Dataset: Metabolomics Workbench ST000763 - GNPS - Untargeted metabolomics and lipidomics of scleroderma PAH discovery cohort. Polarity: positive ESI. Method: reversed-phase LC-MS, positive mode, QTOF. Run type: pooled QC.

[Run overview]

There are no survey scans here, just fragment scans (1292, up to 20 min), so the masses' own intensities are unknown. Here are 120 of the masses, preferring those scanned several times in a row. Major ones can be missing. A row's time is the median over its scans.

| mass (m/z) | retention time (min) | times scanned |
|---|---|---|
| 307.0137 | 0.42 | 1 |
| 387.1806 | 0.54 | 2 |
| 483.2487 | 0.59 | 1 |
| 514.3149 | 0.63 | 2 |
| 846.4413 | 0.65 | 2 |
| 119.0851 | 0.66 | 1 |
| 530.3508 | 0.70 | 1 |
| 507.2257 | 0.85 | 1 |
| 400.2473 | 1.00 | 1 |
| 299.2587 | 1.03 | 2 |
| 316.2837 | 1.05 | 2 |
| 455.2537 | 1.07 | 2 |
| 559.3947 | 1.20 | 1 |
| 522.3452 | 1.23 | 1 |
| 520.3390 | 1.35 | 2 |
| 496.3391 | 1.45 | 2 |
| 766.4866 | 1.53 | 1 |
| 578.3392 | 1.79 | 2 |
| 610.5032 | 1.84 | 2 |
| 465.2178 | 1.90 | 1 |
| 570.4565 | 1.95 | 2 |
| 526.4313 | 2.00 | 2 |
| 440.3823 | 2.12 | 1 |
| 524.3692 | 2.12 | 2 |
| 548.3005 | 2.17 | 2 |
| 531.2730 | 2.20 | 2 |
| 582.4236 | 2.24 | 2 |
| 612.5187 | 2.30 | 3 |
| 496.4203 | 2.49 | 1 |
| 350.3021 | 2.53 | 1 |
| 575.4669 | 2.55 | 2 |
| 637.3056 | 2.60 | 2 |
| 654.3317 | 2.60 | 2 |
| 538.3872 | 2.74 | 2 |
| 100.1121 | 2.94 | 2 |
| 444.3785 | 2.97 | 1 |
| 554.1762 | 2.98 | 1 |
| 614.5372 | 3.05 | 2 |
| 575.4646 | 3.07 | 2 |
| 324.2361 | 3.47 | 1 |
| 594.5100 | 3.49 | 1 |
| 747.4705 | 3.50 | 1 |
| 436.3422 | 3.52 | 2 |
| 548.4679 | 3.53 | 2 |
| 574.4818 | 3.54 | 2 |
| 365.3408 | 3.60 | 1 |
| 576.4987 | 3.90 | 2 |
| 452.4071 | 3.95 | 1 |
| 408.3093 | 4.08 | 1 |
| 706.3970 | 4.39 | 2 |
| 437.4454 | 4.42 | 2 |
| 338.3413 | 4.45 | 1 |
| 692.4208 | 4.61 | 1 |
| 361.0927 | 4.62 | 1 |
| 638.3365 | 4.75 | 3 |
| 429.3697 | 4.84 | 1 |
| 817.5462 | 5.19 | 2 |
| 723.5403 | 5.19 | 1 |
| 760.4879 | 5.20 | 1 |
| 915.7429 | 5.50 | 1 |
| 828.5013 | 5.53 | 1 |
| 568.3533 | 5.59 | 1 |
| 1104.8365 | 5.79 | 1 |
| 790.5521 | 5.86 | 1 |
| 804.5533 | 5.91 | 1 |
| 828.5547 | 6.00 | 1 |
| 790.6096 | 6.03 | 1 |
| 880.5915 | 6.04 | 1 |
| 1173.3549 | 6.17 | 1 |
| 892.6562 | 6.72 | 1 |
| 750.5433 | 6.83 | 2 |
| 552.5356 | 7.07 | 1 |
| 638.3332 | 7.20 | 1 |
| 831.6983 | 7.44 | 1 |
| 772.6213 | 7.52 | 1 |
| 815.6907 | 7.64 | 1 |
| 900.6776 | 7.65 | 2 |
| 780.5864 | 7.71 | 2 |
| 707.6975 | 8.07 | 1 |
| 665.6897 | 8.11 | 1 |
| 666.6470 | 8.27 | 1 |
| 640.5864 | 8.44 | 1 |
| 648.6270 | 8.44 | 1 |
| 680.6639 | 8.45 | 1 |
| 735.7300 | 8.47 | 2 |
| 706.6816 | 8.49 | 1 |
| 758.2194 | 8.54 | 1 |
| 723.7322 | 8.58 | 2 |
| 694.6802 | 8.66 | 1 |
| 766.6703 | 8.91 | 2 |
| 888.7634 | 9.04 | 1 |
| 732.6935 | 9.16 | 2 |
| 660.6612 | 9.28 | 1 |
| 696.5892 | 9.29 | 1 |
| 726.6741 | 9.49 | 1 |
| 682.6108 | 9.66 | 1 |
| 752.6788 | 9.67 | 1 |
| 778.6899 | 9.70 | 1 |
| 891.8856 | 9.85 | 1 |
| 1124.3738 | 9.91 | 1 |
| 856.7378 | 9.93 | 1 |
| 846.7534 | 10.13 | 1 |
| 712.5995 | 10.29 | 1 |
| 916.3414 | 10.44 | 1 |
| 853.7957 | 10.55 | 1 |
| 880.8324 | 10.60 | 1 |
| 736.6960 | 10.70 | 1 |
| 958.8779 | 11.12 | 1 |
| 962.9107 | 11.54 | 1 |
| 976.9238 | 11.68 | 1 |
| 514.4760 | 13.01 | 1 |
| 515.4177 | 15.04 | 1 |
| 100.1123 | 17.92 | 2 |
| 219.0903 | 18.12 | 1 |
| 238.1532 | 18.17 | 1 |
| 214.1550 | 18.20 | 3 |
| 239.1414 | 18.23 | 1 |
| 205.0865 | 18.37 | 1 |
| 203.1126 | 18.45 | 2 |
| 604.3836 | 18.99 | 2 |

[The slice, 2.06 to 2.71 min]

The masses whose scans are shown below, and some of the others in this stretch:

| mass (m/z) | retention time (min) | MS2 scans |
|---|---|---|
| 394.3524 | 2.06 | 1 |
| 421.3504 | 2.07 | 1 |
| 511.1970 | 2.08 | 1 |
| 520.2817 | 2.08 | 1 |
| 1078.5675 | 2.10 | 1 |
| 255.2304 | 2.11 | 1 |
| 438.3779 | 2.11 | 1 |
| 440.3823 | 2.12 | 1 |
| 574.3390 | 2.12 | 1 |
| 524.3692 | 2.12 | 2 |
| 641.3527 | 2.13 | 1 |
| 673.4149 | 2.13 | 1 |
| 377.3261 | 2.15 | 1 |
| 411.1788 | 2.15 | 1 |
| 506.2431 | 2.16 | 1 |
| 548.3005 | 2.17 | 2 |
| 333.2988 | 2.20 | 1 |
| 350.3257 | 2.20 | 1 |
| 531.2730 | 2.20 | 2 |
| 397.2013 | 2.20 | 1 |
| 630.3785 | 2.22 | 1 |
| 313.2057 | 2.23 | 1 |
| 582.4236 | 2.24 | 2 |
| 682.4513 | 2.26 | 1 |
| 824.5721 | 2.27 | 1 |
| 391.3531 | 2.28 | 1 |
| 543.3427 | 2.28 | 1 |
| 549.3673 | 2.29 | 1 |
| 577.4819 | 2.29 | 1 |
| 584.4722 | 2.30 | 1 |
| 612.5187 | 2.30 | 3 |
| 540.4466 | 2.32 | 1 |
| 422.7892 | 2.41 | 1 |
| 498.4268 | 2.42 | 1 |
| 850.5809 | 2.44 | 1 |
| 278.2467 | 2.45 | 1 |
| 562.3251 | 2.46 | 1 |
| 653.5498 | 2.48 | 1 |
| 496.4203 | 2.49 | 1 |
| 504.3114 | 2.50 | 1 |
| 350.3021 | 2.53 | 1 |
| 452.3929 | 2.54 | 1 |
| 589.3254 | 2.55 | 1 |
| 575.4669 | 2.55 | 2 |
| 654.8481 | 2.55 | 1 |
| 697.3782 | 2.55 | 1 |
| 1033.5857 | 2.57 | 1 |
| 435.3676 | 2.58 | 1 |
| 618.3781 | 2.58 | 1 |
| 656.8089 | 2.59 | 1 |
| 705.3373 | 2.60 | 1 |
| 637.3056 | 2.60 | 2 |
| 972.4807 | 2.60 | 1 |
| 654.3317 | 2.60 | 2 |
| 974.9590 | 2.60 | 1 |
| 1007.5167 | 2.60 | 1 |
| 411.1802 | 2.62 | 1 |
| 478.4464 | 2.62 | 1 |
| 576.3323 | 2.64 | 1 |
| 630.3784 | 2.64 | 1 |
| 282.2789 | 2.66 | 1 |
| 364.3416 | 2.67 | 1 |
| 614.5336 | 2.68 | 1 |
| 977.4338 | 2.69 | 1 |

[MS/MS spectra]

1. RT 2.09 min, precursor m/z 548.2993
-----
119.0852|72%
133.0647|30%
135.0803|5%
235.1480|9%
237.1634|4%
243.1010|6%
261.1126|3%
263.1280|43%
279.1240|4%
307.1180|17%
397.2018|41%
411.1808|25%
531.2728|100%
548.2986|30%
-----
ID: C33H42NO6+; most likely C33H38O6 as [M+NH4]+. No structure assigned.
Fragment ions: 119.0852: C9H11+; 133.0647: C9H9O+; 135.0803: C9H11O+; 235.1480: C18H19+; 243.1010: C15H15O3+; 263.1280: C15H19O4+; 307.1180: C16H19O6+; 397.2018: C24H29O5+; 411.1808: C24H27O6+; 531.2728: C33H39O6+; 548.2986: precursor

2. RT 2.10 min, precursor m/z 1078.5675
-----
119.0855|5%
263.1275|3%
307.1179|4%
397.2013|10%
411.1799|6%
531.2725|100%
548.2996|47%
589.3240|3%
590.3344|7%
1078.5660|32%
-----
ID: Elutes with scan 1, and the two masses fit one molecule, C33H38O6, as [M+NH4]+ there and [2M+NH4]+ here. That would make the ion C66H80NO12+.

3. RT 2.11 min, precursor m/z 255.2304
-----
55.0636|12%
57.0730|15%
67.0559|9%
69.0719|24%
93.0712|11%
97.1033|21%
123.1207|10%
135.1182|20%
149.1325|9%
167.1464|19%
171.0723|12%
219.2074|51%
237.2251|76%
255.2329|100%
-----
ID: Best ion formula, uncertain: C16H31O2+.

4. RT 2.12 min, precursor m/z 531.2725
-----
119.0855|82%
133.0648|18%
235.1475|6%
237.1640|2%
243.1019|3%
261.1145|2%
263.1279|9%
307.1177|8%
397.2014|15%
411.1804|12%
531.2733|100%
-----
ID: Comes out with scan 1, and together they fit one molecule, C33H38O6, as [M+NH4]+ there and [M+H]+ here. That would make the ion C33H39O6+.
Fragment ions: 119.0855: C9H11+; 133.0648: C9H9O+; 235.1475: C18H19+; 263.1279: C15H19O4+; 307.1177: C16H19O6+; 397.2014: C24H29O5+; 411.1804: C24H27O6+; 531.2733: precursor

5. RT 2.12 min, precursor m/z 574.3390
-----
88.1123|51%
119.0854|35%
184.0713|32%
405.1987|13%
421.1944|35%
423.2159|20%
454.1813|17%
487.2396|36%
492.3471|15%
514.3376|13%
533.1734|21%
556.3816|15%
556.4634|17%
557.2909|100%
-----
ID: Low-mass fragments fit 119.0854 C9H11+, 88.1123 C5H14N+. Formula: undetermined. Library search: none.

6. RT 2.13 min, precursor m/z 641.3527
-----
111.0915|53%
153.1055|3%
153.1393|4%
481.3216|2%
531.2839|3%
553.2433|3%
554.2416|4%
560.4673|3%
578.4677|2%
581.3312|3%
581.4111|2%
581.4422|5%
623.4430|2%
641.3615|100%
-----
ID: Low-mass fragments fit 153.1393 C9H17N2+, 111.0915 C6H11N2+. Formula: undetermined. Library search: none.

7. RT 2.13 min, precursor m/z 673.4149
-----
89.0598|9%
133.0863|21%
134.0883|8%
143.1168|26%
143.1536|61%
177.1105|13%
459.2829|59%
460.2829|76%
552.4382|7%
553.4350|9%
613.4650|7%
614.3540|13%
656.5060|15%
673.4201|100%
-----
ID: Low-mass fragments fit 133.0863 C6H13O3+, 89.0598 C4H9O2+. Possible markers: 133.0863 (polyethylene glycol unit). Formula: undetermined. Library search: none.

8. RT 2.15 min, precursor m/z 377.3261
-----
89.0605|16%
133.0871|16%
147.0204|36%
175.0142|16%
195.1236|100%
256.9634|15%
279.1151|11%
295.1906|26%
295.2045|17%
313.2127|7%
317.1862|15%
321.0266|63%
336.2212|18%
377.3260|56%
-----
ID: [M+H]+ of C21H44O5; a weak lead is 2-[2-[2-(2-tridecoxyethoxy)ethoxy]ethoxy]ethanol, CCCCCCCCCCCCCOCCOCCOCCOCCO or something close to it.

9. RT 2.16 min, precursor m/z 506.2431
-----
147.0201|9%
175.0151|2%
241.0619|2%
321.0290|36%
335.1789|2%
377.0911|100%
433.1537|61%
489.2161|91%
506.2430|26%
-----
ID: C23H42NO7P2+; most likely C23H38O7P2 as [M+NH4]+. No structure assigned.
Structure candidates for C23H38O7P2 [M+NH4]+, most likely first: CC(C)(C)c1cc(C(C)(C)C)c(OP2OCC3(CO2)COP(=O)(O)OC3)c(C(C)(C)C)c1 (in silico), p=0.18; something else, p=0.82
Fragment ions: 147.0201: C5H8O3P+; 321.0290: C11H15O7P2+; 377.0911: C15H23O7P2+; 433.1537: C19H31O7P2+; 489.2161: C23H39O7P2+; 506.2430: precursor

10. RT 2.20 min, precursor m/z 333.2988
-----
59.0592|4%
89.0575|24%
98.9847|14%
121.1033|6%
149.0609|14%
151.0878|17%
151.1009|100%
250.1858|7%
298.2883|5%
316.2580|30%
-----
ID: The ion is C19H41O4+. This scan alone may not settle the call.

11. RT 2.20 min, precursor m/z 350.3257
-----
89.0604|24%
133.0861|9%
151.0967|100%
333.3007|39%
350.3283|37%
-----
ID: [M+NH4]+ of C19H40O4; a weak lead is 2-[2-(2-tridecoxyethoxy)ethoxy]ethanol, CCCCCCCCCCCCCOCCOCCOCCO or something close to it.
Fragment ions: 151.0967: C6H15O4+; 333.3007: C19H41O4+; 350.3283: precursor

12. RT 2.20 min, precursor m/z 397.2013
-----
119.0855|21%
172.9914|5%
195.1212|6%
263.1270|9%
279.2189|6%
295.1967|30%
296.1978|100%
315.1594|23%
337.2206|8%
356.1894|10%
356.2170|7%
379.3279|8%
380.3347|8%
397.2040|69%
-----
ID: Best ion formula, uncertain: C24H29O5+. This scan alone may not settle the call.

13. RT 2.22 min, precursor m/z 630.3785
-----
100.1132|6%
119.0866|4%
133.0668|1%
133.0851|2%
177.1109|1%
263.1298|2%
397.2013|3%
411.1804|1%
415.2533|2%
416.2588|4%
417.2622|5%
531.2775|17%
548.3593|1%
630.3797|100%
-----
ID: Low-mass fragments fit 119.0866 C9H11+, 100.1132 C6H14N+. Formula: undetermined. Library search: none.

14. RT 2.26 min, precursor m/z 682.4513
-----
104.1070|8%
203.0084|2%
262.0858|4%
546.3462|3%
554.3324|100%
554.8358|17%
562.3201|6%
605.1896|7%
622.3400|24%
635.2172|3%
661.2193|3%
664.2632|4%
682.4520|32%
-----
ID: Low-mass fragments fit 104.1070 C5H14NO+. Candidate ion formulas, none certain: C37H64NO10+, score 0.14. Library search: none.

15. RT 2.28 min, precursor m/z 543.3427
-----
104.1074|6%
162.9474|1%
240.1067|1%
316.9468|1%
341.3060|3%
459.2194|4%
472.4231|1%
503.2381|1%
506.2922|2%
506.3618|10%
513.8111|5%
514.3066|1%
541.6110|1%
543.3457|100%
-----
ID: Low-mass fragments fit 104.1074 C5H14NO+. Possible markers: 104.1074 (choline). Formula: undetermined. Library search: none.

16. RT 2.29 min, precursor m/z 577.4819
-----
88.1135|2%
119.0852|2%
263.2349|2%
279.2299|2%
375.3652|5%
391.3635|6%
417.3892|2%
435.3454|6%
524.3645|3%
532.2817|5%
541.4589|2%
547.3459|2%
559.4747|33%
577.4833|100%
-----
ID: C36H65O5+; most likely C36H64O5 as [M+H]+. No structure assigned. This scan alone may not settle the call.
Fragment ions: 119.0852: C9H11+; 435.3454: C27H47O4+; 559.4747: C36H63O4+; 577.4833: precursor

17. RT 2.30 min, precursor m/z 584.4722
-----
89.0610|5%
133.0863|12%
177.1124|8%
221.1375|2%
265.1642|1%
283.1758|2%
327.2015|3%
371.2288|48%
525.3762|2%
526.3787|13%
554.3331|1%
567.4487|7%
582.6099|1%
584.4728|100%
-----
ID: [M+NH4]+ of C30H62O9; a weak lead is CCCCCCCCCCCCCCOCCOCCOCCOCCOCCOCCOCCOCCO or something close to it.
Structure candidates for C30H62O9 [M+NH4]+, most likely first: CCCCCCCCCCCCCCOCCOCCOCCOCCOCCOCCOCCOCCO, p=0.39; CCCCCCCCCCCCC(C)OCCOCCOCCOCCOCCOCCOCCOCCO (in silico), p=0.05; something else, p=0.56
Fragment ions: 133.0863: C6H13O3+; 177.1124: C8H17O4+; 283.1758: C12H27O7+; 327.2015: C14H31O8+; 371.2288: C16H35O9+; 567.4487: C30H63O9+; 584.4728: precursor

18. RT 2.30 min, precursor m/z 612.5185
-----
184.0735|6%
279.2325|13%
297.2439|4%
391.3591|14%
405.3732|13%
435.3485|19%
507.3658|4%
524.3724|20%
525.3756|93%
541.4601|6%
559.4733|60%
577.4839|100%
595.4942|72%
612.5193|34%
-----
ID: C36H70NO6+; most likely C36H66O6 as [M+NH4]+. No structure assigned.
Fragment ions: 279.2325: C18H31O2+; 297.2439: C18H33O3+; 391.3591: C26H47O2+; 405.3732: C27H49O2+; 541.4601: C36H61O3+; 559.4733: C36H63O4+; 577.4839: C36H65O5+; 595.4942: C36H67O6+; 612.5193: precursor

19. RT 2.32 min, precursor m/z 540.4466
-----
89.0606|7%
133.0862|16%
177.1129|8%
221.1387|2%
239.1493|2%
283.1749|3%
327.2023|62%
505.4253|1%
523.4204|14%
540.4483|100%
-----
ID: C28H62NO8+; most likely C28H58O8 as [M+NH4]+. No structure assigned.
Structure candidates for C28H58O8 [M+NH4]+, most likely first: CCCCCCCCCCCCCCOCCOCCOCCOCCOCCOCCOCCO, p=0.26; CCCCCCCCCCCCC(C)OCCOCCOCCOCCOCCOCCOCCO (in silico), p=0.06; something else, p=0.68
Fragment ions: 283.1749: C12H27O7+; 327.2023: C14H31O8+; 523.4204: C28H59O8+; 540.4483: precursor

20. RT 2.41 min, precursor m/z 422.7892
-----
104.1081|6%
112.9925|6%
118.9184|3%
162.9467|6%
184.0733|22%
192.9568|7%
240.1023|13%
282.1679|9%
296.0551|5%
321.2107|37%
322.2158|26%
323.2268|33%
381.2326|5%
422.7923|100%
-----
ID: Low-mass fragments fit 104.1081 C5H14NO+. Possible markers: 104.1081 (choline). Formula: undetermined. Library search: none.

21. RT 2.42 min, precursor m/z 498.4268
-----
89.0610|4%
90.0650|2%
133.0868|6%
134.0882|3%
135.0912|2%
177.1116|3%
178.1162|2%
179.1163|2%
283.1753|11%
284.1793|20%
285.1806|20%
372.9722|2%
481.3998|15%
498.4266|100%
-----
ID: Losses from the precursor: NH3 to 481.3998. Low-mass fragments fit 135.0912 C8H11N2+, 133.0868 C6H13O3+. Possible markers: 133.0868 (polyethylene glycol unit). Formula: undetermined. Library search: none.

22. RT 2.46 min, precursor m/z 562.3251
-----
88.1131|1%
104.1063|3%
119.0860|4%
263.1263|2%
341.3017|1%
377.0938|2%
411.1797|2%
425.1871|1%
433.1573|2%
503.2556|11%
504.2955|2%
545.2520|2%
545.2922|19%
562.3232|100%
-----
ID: Low-mass fragments fit 119.0860 C9H11+, 104.1063 C5H14NO+, 88.1131 C5H14N+. Formula: undetermined. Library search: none.

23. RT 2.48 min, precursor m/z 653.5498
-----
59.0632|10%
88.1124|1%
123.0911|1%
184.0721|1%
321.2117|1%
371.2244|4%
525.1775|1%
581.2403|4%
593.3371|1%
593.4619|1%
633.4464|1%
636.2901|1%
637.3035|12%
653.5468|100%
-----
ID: Best ion formula, uncertain: C38H73N2O6+. This ion alone may not settle the call.

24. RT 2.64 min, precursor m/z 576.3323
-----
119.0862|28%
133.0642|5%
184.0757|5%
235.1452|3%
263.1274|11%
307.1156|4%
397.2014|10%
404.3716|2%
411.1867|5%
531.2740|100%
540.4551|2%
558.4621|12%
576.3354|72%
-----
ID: Losses from the precursor: C2H7N to 531.2740. Low-mass fragments fit 119.0862 C9H11+. Formula: undetermined. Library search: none.

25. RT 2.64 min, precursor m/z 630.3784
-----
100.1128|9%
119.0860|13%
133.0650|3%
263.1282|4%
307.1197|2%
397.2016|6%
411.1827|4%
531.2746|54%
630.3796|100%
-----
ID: Low-mass fragments fit 119.0860 C9H11+, 100.1128 C6H14N+. Candidate ion formulas, none certain: C39H52NO6+, score 0.41. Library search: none.

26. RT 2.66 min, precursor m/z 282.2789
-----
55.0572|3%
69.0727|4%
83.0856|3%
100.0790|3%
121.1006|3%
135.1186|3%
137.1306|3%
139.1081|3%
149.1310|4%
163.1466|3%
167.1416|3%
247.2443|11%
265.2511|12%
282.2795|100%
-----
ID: The ion is C18H36NO+.

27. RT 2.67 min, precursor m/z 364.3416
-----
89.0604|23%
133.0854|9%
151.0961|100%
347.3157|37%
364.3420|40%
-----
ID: [M+NH4]+ of C20H42O4; probably 2-[2-(2-tetradecoxyethoxy)ethoxy]ethanol, CCCCCCCCCCCCCCOCCOCCOCCO or a near isomer.
Fragment ions: 151.0961: C6H15O4+; 347.3157: C20H43O4+; 364.3420: precursor

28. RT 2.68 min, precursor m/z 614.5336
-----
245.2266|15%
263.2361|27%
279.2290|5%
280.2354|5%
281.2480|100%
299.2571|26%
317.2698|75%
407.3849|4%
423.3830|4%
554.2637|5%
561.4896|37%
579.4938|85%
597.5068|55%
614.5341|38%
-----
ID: C36H72NO6+; most likely C36H68O6 as [M+NH4]+. No structure assigned.
Fragment ions: 245.2266: C18H29+; 263.2361: C18H31O+; 281.2480: C18H33O2+; 299.2571: C18H35O3+; 317.2698: C18H37O4+; 561.4896: C36H65O4+; 597.5068: C36H69O6+; 614.5341: precursor

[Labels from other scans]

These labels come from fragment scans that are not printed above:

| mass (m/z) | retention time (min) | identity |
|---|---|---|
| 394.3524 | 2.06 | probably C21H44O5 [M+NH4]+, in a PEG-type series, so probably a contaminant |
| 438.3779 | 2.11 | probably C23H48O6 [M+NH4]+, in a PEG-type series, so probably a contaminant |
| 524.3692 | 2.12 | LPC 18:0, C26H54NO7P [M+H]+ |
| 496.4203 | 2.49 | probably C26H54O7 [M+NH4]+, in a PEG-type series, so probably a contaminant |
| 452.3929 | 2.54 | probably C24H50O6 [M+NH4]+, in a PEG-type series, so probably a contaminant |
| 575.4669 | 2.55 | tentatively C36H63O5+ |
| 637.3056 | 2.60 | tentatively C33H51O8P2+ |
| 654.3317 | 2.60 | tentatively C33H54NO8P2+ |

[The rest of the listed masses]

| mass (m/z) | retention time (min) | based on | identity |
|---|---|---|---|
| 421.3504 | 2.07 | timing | probably [M+H]+ of the molecule that gives 438.3779 (C23H48O6), in a PEG-type series, so probably a contaminant |
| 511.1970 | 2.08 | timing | probably [M+Na]+ of the molecule that gives 506.2431 (C23H38O7P2) |
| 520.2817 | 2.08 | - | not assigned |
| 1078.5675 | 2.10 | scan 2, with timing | probably [2M+NH4]+ of the molecule that gives 548.3005 (C33H38O6) |
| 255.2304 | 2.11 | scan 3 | tentatively C16H31O2+ |
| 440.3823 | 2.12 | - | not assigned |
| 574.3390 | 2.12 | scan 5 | not assigned |
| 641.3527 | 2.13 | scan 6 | not assigned |
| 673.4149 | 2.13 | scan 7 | not assigned |
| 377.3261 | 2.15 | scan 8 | tentatively 2-[2-[2-(2-tridecoxyethoxy)ethoxy]ethoxy]ethanol or an isomer, C21H44O5 [M+H]+, usually a lab contaminant |
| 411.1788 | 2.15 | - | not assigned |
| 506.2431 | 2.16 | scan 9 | probably C23H38O7P2 [M+NH4]+ |
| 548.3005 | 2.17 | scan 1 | probably C33H38O6 [M+NH4]+ |
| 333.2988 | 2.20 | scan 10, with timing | probably [M+H]+ of the molecule that gives 350.3257 (tentatively 2-[2-(2-tridecoxyethoxy)ethoxy]ethanol or an isomer), usually a lab contaminant |
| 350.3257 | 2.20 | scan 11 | tentatively 2-[2-(2-tridecoxyethoxy)ethoxy]ethanol or an isomer, C19H40O4 [M+NH4]+, usually a lab contaminant |
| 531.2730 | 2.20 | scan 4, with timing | probably [M+H]+ of the molecule that gives 548.3005 (C33H38O6) |
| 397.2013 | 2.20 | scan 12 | tentatively C24H29O5+ |
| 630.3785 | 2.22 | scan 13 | not assigned |
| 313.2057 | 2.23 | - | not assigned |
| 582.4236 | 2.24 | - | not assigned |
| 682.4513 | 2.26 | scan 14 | not assigned |
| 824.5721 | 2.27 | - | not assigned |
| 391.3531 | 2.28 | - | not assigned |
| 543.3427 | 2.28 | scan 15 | not assigned |
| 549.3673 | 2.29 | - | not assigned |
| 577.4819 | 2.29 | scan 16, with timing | probably [M+H-H2O]+ of the molecule that gives 612.5187 (C36H66O6) |
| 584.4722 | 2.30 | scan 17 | tentatively CCCCCCCCCCCCCCOCCOCCOCCOCCOCCOCCOCCOCCO or an isomer, C30H62O9 [M+NH4]+, usually a lab contaminant |
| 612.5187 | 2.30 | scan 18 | probably C36H66O6 [M+NH4]+ |
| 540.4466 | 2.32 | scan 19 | probably C28H58O8 [M+NH4]+, in a PEG-type series, so probably a contaminant |
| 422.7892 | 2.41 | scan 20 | not assigned |
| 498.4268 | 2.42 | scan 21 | not assigned |
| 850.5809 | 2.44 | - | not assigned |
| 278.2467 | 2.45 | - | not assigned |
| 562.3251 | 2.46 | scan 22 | not assigned |
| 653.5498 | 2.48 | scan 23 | tentatively C38H73N2O6+ |
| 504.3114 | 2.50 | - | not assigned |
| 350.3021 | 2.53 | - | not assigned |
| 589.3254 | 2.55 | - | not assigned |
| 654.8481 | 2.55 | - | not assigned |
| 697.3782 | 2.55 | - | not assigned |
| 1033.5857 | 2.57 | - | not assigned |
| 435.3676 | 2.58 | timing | probably [M+H]+ of the molecule that gives 452.3929 (C24H50O6), in a PEG-type series, so probably a contaminant |
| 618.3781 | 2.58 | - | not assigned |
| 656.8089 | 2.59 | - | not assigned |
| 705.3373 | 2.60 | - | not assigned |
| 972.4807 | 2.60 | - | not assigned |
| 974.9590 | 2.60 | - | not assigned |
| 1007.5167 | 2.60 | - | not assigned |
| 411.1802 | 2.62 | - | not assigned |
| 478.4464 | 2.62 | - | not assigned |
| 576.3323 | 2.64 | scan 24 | not assigned |
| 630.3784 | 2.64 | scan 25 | not assigned |
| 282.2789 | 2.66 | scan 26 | probably C18H36NO+ |
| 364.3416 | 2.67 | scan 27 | likely 2-[2-(2-tetradecoxyethoxy)ethoxy]ethanol or an isomer, C20H42O4 [M+NH4]+, usually a lab contaminant |
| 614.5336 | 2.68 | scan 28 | probably C36H68O6 [M+NH4]+ |
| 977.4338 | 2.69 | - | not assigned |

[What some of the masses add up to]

- At 2.11 min, 2 masses probably come from one molecule, C23H48O6, in a PEG-type series, so probably a contaminant: 438.3779 [M+NH4]+ and 421.3504 [M+H]+.
- At 2.16 min, 2 masses probably come from one molecule, C23H38O7P2: 506.2431 [M+NH4]+ and 511.1970 [M+Na]+.
- At 2.17 min, 3 masses probably come from one molecule, C33H38O6: 548.3005 [M+NH4]+, 531.2730 [M+H]+ and 1078.5675 [2M+NH4]+.
- At 2.20 min, 2 masses probably come from one molecule, tentatively 2-[2-(2-tridecoxyethoxy)ethoxy]ethanol or an isomer (C19H40O4), usually a lab contaminant: 350.3257 [M+NH4]+ and 333.2988 [M+H]+.
- At 2.30 min, 2 masses probably come from one molecule, C36H66O6: 612.5187 [M+NH4]+ and 577.4819 [M+H-H2O]+.
- At 2.54 min, 2 masses probably come from one molecule, C24H50O6, in a PEG-type series, so probably a contaminant: 452.3929 [M+NH4]+ and 435.3676 [M+H]+.